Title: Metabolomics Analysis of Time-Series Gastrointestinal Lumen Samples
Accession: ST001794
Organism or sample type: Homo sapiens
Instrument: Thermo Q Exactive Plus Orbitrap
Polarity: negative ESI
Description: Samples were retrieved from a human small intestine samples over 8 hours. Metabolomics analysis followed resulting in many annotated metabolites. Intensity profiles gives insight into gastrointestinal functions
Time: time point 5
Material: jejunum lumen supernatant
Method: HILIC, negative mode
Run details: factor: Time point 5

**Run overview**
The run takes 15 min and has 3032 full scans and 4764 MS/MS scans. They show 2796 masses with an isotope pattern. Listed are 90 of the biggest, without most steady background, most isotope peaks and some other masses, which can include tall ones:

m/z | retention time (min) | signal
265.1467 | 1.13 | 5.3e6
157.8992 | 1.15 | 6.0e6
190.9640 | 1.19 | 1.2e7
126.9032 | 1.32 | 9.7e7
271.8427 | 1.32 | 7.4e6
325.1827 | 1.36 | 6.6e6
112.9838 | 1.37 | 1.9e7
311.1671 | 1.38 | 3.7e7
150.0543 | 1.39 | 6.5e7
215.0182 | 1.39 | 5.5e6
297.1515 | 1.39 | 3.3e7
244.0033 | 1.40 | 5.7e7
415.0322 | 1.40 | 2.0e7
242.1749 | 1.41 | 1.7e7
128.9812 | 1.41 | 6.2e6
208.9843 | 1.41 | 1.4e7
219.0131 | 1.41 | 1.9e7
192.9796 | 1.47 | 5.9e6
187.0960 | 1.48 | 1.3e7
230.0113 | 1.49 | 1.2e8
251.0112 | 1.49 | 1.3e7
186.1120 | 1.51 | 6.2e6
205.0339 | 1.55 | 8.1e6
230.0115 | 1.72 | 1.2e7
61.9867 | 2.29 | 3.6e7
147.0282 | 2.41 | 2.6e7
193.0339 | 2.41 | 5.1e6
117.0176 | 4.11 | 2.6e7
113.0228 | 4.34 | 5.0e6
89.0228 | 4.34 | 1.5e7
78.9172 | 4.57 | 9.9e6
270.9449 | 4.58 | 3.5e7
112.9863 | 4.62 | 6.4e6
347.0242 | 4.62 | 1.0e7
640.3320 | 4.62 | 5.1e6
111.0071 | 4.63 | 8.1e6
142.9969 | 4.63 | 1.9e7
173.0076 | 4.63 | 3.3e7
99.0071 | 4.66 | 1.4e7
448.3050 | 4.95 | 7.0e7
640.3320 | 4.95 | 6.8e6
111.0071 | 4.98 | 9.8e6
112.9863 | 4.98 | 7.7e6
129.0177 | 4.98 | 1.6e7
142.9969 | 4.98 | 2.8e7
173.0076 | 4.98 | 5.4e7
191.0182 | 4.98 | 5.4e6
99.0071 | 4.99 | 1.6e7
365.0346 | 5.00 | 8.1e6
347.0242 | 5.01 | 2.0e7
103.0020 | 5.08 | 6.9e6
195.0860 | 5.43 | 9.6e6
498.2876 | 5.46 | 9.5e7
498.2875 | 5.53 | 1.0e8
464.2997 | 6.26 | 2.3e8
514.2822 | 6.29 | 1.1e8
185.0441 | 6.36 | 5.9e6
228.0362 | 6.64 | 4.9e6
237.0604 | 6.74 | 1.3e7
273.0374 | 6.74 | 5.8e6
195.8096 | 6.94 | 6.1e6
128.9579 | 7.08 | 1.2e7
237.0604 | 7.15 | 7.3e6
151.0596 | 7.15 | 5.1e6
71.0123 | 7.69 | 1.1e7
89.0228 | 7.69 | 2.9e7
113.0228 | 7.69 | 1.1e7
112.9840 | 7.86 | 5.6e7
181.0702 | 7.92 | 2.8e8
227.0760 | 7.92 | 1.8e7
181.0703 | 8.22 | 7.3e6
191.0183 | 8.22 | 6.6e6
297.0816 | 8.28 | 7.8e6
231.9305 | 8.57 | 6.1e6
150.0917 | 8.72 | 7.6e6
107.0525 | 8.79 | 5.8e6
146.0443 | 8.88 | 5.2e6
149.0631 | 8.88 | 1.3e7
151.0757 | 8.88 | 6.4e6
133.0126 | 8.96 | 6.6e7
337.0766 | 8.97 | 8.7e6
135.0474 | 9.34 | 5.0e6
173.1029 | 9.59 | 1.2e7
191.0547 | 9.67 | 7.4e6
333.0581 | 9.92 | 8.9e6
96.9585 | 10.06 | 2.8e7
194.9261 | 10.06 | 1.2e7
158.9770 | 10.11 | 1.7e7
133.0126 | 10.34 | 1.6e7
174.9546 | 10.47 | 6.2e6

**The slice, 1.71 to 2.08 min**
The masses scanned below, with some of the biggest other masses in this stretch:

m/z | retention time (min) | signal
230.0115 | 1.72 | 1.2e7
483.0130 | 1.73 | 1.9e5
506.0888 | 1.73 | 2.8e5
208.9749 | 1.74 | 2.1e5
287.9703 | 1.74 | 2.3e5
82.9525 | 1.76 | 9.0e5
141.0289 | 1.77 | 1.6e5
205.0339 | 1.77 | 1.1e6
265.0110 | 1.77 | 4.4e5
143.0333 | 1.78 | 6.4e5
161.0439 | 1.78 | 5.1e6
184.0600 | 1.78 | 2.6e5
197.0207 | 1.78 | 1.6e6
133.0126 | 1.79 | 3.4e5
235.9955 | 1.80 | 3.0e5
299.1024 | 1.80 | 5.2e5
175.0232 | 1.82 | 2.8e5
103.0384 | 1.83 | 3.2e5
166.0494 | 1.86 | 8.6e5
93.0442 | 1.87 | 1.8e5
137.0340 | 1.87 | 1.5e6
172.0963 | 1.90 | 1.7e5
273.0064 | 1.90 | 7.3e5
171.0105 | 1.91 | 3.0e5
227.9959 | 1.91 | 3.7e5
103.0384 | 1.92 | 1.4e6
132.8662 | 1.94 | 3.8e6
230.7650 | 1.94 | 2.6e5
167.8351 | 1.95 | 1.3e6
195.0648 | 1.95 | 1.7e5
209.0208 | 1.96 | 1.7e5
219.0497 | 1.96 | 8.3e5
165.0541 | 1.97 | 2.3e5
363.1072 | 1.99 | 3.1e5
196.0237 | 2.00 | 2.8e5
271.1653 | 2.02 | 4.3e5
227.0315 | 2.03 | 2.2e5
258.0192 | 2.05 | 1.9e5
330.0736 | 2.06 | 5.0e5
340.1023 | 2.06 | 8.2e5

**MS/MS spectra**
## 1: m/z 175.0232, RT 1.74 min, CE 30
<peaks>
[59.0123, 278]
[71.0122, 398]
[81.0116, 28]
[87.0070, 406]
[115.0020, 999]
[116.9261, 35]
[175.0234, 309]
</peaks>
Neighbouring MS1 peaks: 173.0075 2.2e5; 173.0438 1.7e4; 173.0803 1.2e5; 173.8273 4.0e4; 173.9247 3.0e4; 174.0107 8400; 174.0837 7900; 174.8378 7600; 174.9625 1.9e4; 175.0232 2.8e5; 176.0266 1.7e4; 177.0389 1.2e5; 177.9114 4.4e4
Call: Composition C6H7O6-; not identified further. Confidence 1.00. Class: Dihydrofurans.
Peak formulas, by exact mass:
  59.0123 = C2H3O2-
  71.0122 = C3H3O2-
  87.0070 = C3H3O3-
  115.0020 = C4H3O4-
  175.0234 = precursor

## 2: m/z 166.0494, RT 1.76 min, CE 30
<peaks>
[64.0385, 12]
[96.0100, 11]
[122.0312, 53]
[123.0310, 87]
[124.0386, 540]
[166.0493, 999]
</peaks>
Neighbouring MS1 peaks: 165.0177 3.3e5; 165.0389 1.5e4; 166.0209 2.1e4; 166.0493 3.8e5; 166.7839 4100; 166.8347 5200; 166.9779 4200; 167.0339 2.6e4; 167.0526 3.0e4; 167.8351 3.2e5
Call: Ion C8H8NO3-, likely [M-H]- of C8H9NO3; structure open. Confidence 0.82.
Peak formulas, by exact mass:
  124.0386 = C6H6NO2-
  166.0493 = precursor

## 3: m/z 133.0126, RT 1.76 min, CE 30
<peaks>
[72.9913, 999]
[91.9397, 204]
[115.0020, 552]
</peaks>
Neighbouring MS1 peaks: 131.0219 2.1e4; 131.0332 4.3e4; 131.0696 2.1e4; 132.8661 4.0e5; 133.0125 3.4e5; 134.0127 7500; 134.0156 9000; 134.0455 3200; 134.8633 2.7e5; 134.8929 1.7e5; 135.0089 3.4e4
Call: Best ion formula, uncertain: C4H5O5-. Confidence 0.77. The spectrum may be mixed.
Peak formulas, by exact mass:
  72.9913 = C2HO3-
  115.0020 = C4H3O4-

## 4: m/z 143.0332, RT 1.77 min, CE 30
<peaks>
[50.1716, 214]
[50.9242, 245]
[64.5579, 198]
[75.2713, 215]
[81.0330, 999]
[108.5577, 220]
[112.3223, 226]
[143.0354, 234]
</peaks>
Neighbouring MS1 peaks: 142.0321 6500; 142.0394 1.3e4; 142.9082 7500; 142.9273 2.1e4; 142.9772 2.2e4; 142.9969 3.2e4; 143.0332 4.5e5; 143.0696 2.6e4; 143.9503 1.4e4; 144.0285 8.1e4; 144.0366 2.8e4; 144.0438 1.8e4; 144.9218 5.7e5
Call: Composition C6H7O4-; not identified further. May be an in-source fragment. Some main peaks are unassigned, so the spectrum may be mixed.

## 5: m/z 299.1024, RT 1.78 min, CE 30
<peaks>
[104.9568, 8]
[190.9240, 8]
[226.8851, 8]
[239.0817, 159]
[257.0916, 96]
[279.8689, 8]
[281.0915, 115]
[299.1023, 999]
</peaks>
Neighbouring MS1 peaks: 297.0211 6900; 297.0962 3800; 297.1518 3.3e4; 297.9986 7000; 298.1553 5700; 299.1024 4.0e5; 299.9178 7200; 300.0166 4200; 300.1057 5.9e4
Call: Composition C16H15N2O4-; not identified further. Confidence 1.00. Class: Benzene and substituted derivatives.
Peak formulas, by exact mass:
  239.0817 = C14H11N2O2-
  257.0916 = C14H13N2O3-
  281.0915 = C16H13N2O3-
  299.1023 = precursor

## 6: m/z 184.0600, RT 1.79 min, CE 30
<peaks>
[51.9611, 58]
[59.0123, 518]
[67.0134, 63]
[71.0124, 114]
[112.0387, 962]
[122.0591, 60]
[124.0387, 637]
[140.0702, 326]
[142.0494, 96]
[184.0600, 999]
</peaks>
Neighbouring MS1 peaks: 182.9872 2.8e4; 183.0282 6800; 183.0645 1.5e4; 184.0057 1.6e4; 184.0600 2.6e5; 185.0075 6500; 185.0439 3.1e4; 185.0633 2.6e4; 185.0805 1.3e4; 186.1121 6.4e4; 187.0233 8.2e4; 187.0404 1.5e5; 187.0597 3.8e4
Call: Composition C8H10NO4-; not identified further. Confidence 1.00.
Peak formulas, by exact mass:
  59.0123 = C2H3O2-
  71.0124 = C3H3O2-
  112.0387 = C5H6NO2-
  122.0591 = C7H8NO-
  124.0387 = C6H6NO2-
  140.0702 = C7H10NO2-
  142.0494 = C6H8NO3-
  184.0600 = precursor

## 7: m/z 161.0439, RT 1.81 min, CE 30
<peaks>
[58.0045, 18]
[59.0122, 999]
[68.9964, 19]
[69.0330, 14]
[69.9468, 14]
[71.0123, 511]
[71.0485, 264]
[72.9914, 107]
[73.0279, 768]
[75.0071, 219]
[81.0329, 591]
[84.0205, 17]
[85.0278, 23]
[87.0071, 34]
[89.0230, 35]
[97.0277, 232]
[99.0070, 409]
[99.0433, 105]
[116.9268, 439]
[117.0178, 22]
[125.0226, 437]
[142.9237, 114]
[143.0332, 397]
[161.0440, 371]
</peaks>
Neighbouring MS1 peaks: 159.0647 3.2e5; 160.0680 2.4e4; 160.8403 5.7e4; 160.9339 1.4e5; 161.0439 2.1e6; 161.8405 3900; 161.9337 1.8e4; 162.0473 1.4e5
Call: Composition C6H9O5-; not identified further. Confidence 0.91.
Peak formulas, by exact mass:
  59.0122 = C2H3O2-
  71.0123 = C3H3O2-
  71.0485 = C4H7O-
  72.9914 = C2HO3-
  73.0279 = C3H5O2-
  75.0071 = C2H3O3-
  81.0329 = C5H5O-
  97.0277 = C5H5O2-
  99.0070 = C4H3O3-
  99.0433 = C5H7O2-
  125.0226 = C6H5O3-
  143.0332 = C6H7O4-
  161.0440 = precursor

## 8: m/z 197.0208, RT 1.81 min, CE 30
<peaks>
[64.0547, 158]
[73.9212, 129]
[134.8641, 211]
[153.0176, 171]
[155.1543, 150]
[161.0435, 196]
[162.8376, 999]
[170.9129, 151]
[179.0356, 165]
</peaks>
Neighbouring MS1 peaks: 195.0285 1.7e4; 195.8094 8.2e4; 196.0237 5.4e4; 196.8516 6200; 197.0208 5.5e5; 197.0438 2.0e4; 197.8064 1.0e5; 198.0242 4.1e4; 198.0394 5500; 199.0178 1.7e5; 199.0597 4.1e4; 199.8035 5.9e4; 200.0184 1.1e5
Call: Best ion formula, uncertain: C6H10ClO5-. Another ion of the same compound would help confirm this. Some main peaks are unassigned, so the spectrum may be mixed.

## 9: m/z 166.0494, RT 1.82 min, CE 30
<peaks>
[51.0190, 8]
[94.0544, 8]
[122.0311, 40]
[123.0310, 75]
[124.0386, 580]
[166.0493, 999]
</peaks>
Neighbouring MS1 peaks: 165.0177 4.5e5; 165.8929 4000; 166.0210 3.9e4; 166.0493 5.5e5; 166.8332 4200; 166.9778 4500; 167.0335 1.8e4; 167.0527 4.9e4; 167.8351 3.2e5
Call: Ion C8H8NO3-, likely [M-H]- of C8H9NO3; structure open. Confidence 0.82.
Peak formulas, by exact mass:
  124.0386 = C6H6NO2-
  166.0493 = precursor

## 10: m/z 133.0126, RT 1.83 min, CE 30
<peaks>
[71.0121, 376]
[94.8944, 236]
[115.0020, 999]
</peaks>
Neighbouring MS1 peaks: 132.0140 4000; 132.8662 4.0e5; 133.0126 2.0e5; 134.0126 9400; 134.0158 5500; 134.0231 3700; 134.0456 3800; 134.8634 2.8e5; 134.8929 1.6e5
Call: Composition C4H5O5-; not identified further. Confidence 0.92.
Peak formulas, by exact mass:
  71.0121 = C3H3O2-
  115.0020 = C4H3O4-

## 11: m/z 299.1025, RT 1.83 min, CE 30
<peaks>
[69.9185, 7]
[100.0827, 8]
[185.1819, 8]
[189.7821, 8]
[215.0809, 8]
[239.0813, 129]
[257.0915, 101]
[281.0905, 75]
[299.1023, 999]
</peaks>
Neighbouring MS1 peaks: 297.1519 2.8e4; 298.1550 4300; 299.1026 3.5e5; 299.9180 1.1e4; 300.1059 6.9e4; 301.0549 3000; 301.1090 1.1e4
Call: Composition C16H15N2O4-; not identified further. Confidence 1.00. Class: Benzene and substituted derivatives.
Peak formulas, by exact mass:
  215.0809 = C12H11N2O2-
  239.0813 = C14H11N2O2-
  257.0915 = C14H13N2O3-
  281.0905 = C16H13N2O3-
  299.1023 = precursor

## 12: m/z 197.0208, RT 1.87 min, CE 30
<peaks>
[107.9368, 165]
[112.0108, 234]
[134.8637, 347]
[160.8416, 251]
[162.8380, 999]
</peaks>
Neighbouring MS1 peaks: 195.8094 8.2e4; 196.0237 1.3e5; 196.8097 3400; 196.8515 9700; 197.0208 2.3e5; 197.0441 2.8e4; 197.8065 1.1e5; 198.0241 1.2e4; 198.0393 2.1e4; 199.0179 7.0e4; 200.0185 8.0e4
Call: Reads as inorganic or metal-containing ion. Confidence 0.65.

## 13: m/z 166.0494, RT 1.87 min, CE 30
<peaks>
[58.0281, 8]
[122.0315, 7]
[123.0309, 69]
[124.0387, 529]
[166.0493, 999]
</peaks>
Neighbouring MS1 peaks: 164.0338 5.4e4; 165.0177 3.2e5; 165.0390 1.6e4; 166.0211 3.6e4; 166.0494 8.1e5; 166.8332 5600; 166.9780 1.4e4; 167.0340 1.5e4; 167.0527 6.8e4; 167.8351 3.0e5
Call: Ion C8H8NO3-, likely [M-H]- of C8H9NO3; structure open. Confidence 0.82.
Peak formulas, by exact mass:
  124.0387 = C6H6NO2-
  166.0493 = precursor

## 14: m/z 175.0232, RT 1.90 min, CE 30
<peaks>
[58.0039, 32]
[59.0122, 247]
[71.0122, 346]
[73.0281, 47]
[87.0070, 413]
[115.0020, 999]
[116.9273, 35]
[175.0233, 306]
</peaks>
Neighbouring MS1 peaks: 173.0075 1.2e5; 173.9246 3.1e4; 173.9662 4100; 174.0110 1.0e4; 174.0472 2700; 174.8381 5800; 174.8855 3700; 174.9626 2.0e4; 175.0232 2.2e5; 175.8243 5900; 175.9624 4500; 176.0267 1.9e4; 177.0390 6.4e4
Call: [M-H]- of Ascorbic acid (C6H8O6); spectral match. C1(C(O)CO)OC(=O)C(O)=C1O Alternative with the same formula: OCC(O)c1oc(O)c(O)c1O. Class: Organoheterocyclic compounds / Dihydrofurans.
Peak formulas, by exact mass:
  59.0122 = C2H3O2-
  71.0122 = C3H3O2-
  73.0281 = C3H5O2-
  87.0070 = C3H3O3-
  115.0020 = C4H3O4-
  175.0233 = precursor

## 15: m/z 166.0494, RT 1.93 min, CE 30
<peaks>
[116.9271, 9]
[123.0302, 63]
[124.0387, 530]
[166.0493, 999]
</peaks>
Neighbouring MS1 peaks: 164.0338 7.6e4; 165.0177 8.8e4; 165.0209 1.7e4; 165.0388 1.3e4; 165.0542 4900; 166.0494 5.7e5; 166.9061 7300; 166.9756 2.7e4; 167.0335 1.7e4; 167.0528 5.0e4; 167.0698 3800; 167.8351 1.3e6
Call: Best ion formula, uncertain: C8H8NO3-. Confidence 0.61.
Structure candidates for C8H9NO3 [M-H]-, most likely first:
  3-Hydroxyacetaminophen, CC(=O)Nc1ccc(O)c(O)c1 (25%)
  N-(2,5-Dihydroxyphenyl)acetamide, CC(=O)Nc1cc(O)ccc1O (4%)
  not listed (71%)
Peak formulas, by exact mass:
  124.0387 = C6H6NO2-
  166.0493 = precursor

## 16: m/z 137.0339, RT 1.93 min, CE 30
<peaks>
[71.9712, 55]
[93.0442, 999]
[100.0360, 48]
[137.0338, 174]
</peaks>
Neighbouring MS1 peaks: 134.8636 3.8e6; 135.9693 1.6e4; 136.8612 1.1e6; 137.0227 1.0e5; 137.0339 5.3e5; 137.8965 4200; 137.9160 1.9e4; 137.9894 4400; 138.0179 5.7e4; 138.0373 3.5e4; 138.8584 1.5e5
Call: Best ion formula, uncertain: C6H5N2O2-. Confidence 0.52. The spectrum may be mixed.
Structure candidates for C6H6N2O2 [M-H]-, most likely first:
  Urocanic acid, O=C(O)C=Cc1cnc[nH]1 (33%)
  not listed (67%)
Peak formulas, by exact mass:
  93.0442 = C5H5N2-
  137.0338 = precursor

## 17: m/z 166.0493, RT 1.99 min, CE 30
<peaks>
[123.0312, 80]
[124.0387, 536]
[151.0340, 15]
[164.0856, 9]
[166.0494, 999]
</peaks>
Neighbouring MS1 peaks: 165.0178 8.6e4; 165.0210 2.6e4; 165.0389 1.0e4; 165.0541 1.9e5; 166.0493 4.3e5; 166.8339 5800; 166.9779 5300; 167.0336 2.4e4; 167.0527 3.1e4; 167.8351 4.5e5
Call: Ion C8H8NO3-, likely [M-H]- of C8H9NO3; structure open. Confidence 0.85.
Structure candidates for C8H9NO3 [M-H]-, most likely first:
  3-Hydroxyacetaminophen, CC(=O)Nc1ccc(O)c(O)c1 (38%)
  not listed (62%)
Peak formulas, by exact mass:
  124.0387 = C6H6NO2-
  166.0494 = precursor

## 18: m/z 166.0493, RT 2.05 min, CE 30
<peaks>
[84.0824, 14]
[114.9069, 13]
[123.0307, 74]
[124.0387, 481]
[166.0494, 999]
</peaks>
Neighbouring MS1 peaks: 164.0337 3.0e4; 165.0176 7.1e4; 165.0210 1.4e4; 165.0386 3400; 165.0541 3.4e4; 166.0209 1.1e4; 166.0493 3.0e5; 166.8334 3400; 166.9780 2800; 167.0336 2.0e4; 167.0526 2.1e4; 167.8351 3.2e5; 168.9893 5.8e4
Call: Ion C8H8NO3-, likely [M-H]- of C8H9NO3; structure open. Confidence 0.77.
Structure candidates for C8H9NO3 [M-H]-, most likely first:
  3-Hydroxyacetaminophen, CC(=O)Nc1ccc(O)c(O)c1 (37%)
  not listed (63%)
Peak formulas, by exact mass:
  124.0387 = C6H6NO2-
  166.0494 = precursor

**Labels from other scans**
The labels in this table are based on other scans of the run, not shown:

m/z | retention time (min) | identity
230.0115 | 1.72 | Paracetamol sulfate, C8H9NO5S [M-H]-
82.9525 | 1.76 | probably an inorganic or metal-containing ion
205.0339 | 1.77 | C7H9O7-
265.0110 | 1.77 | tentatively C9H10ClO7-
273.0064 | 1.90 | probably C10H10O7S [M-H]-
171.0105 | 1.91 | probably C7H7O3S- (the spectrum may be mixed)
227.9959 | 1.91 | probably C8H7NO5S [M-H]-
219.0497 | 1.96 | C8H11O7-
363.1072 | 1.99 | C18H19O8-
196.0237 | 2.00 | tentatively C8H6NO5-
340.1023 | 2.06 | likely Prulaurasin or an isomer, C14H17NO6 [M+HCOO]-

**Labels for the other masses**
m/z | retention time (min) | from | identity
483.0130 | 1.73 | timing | probably [2M+Na-2H]- of the molecule that gives 230.0115 (Paracetamol sulfate)
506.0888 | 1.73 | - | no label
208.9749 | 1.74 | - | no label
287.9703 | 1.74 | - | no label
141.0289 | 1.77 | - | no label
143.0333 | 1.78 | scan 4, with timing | C6H7O4-, probably an in-source fragment of the molecule that gives 161.0439 (C6H9O5-)
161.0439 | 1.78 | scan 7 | C6H9O5-
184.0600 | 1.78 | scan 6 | C8H10NO4-
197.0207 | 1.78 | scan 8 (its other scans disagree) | tentatively C6H10ClO5- (the spectrum may be mixed)
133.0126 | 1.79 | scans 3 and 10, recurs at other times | tentatively C4H5O5- (the spectrum may be mixed) (perhaps background, or a peak's tail)
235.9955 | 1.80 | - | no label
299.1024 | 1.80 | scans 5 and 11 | C16H15N2O4-
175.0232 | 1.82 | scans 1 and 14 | putatively Ascorbic acid or an isomer, C6H8O6 [M-H]-
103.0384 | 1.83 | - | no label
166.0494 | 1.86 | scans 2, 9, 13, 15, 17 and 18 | probably C8H9NO3 [M-H]-
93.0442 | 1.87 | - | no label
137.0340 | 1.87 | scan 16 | tentatively C6H5N2O2- (the spectrum may be mixed)
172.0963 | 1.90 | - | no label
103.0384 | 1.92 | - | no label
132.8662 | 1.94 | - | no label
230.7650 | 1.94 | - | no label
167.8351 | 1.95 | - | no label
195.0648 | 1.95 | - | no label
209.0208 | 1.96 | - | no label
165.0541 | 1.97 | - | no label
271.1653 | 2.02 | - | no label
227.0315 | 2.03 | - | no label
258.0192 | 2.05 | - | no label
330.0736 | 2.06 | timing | probably [M+Cl]- of the molecule that gives 340.1023 (likely Prulaurasin or an isomer)

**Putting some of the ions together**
- At 1.72 min, 2 masses probably come from one molecule, Paracetamol sulfate (C8H9NO5S): 230.0115 [M-H]- and 483.0130 [2M+Na-2H]-.
- At 2.06 min, 2 masses probably come from one molecule, likely Prulaurasin or an isomer (C14H17NO6): 340.1023 [M+HCOO]- and 330.0736 [M+Cl]-.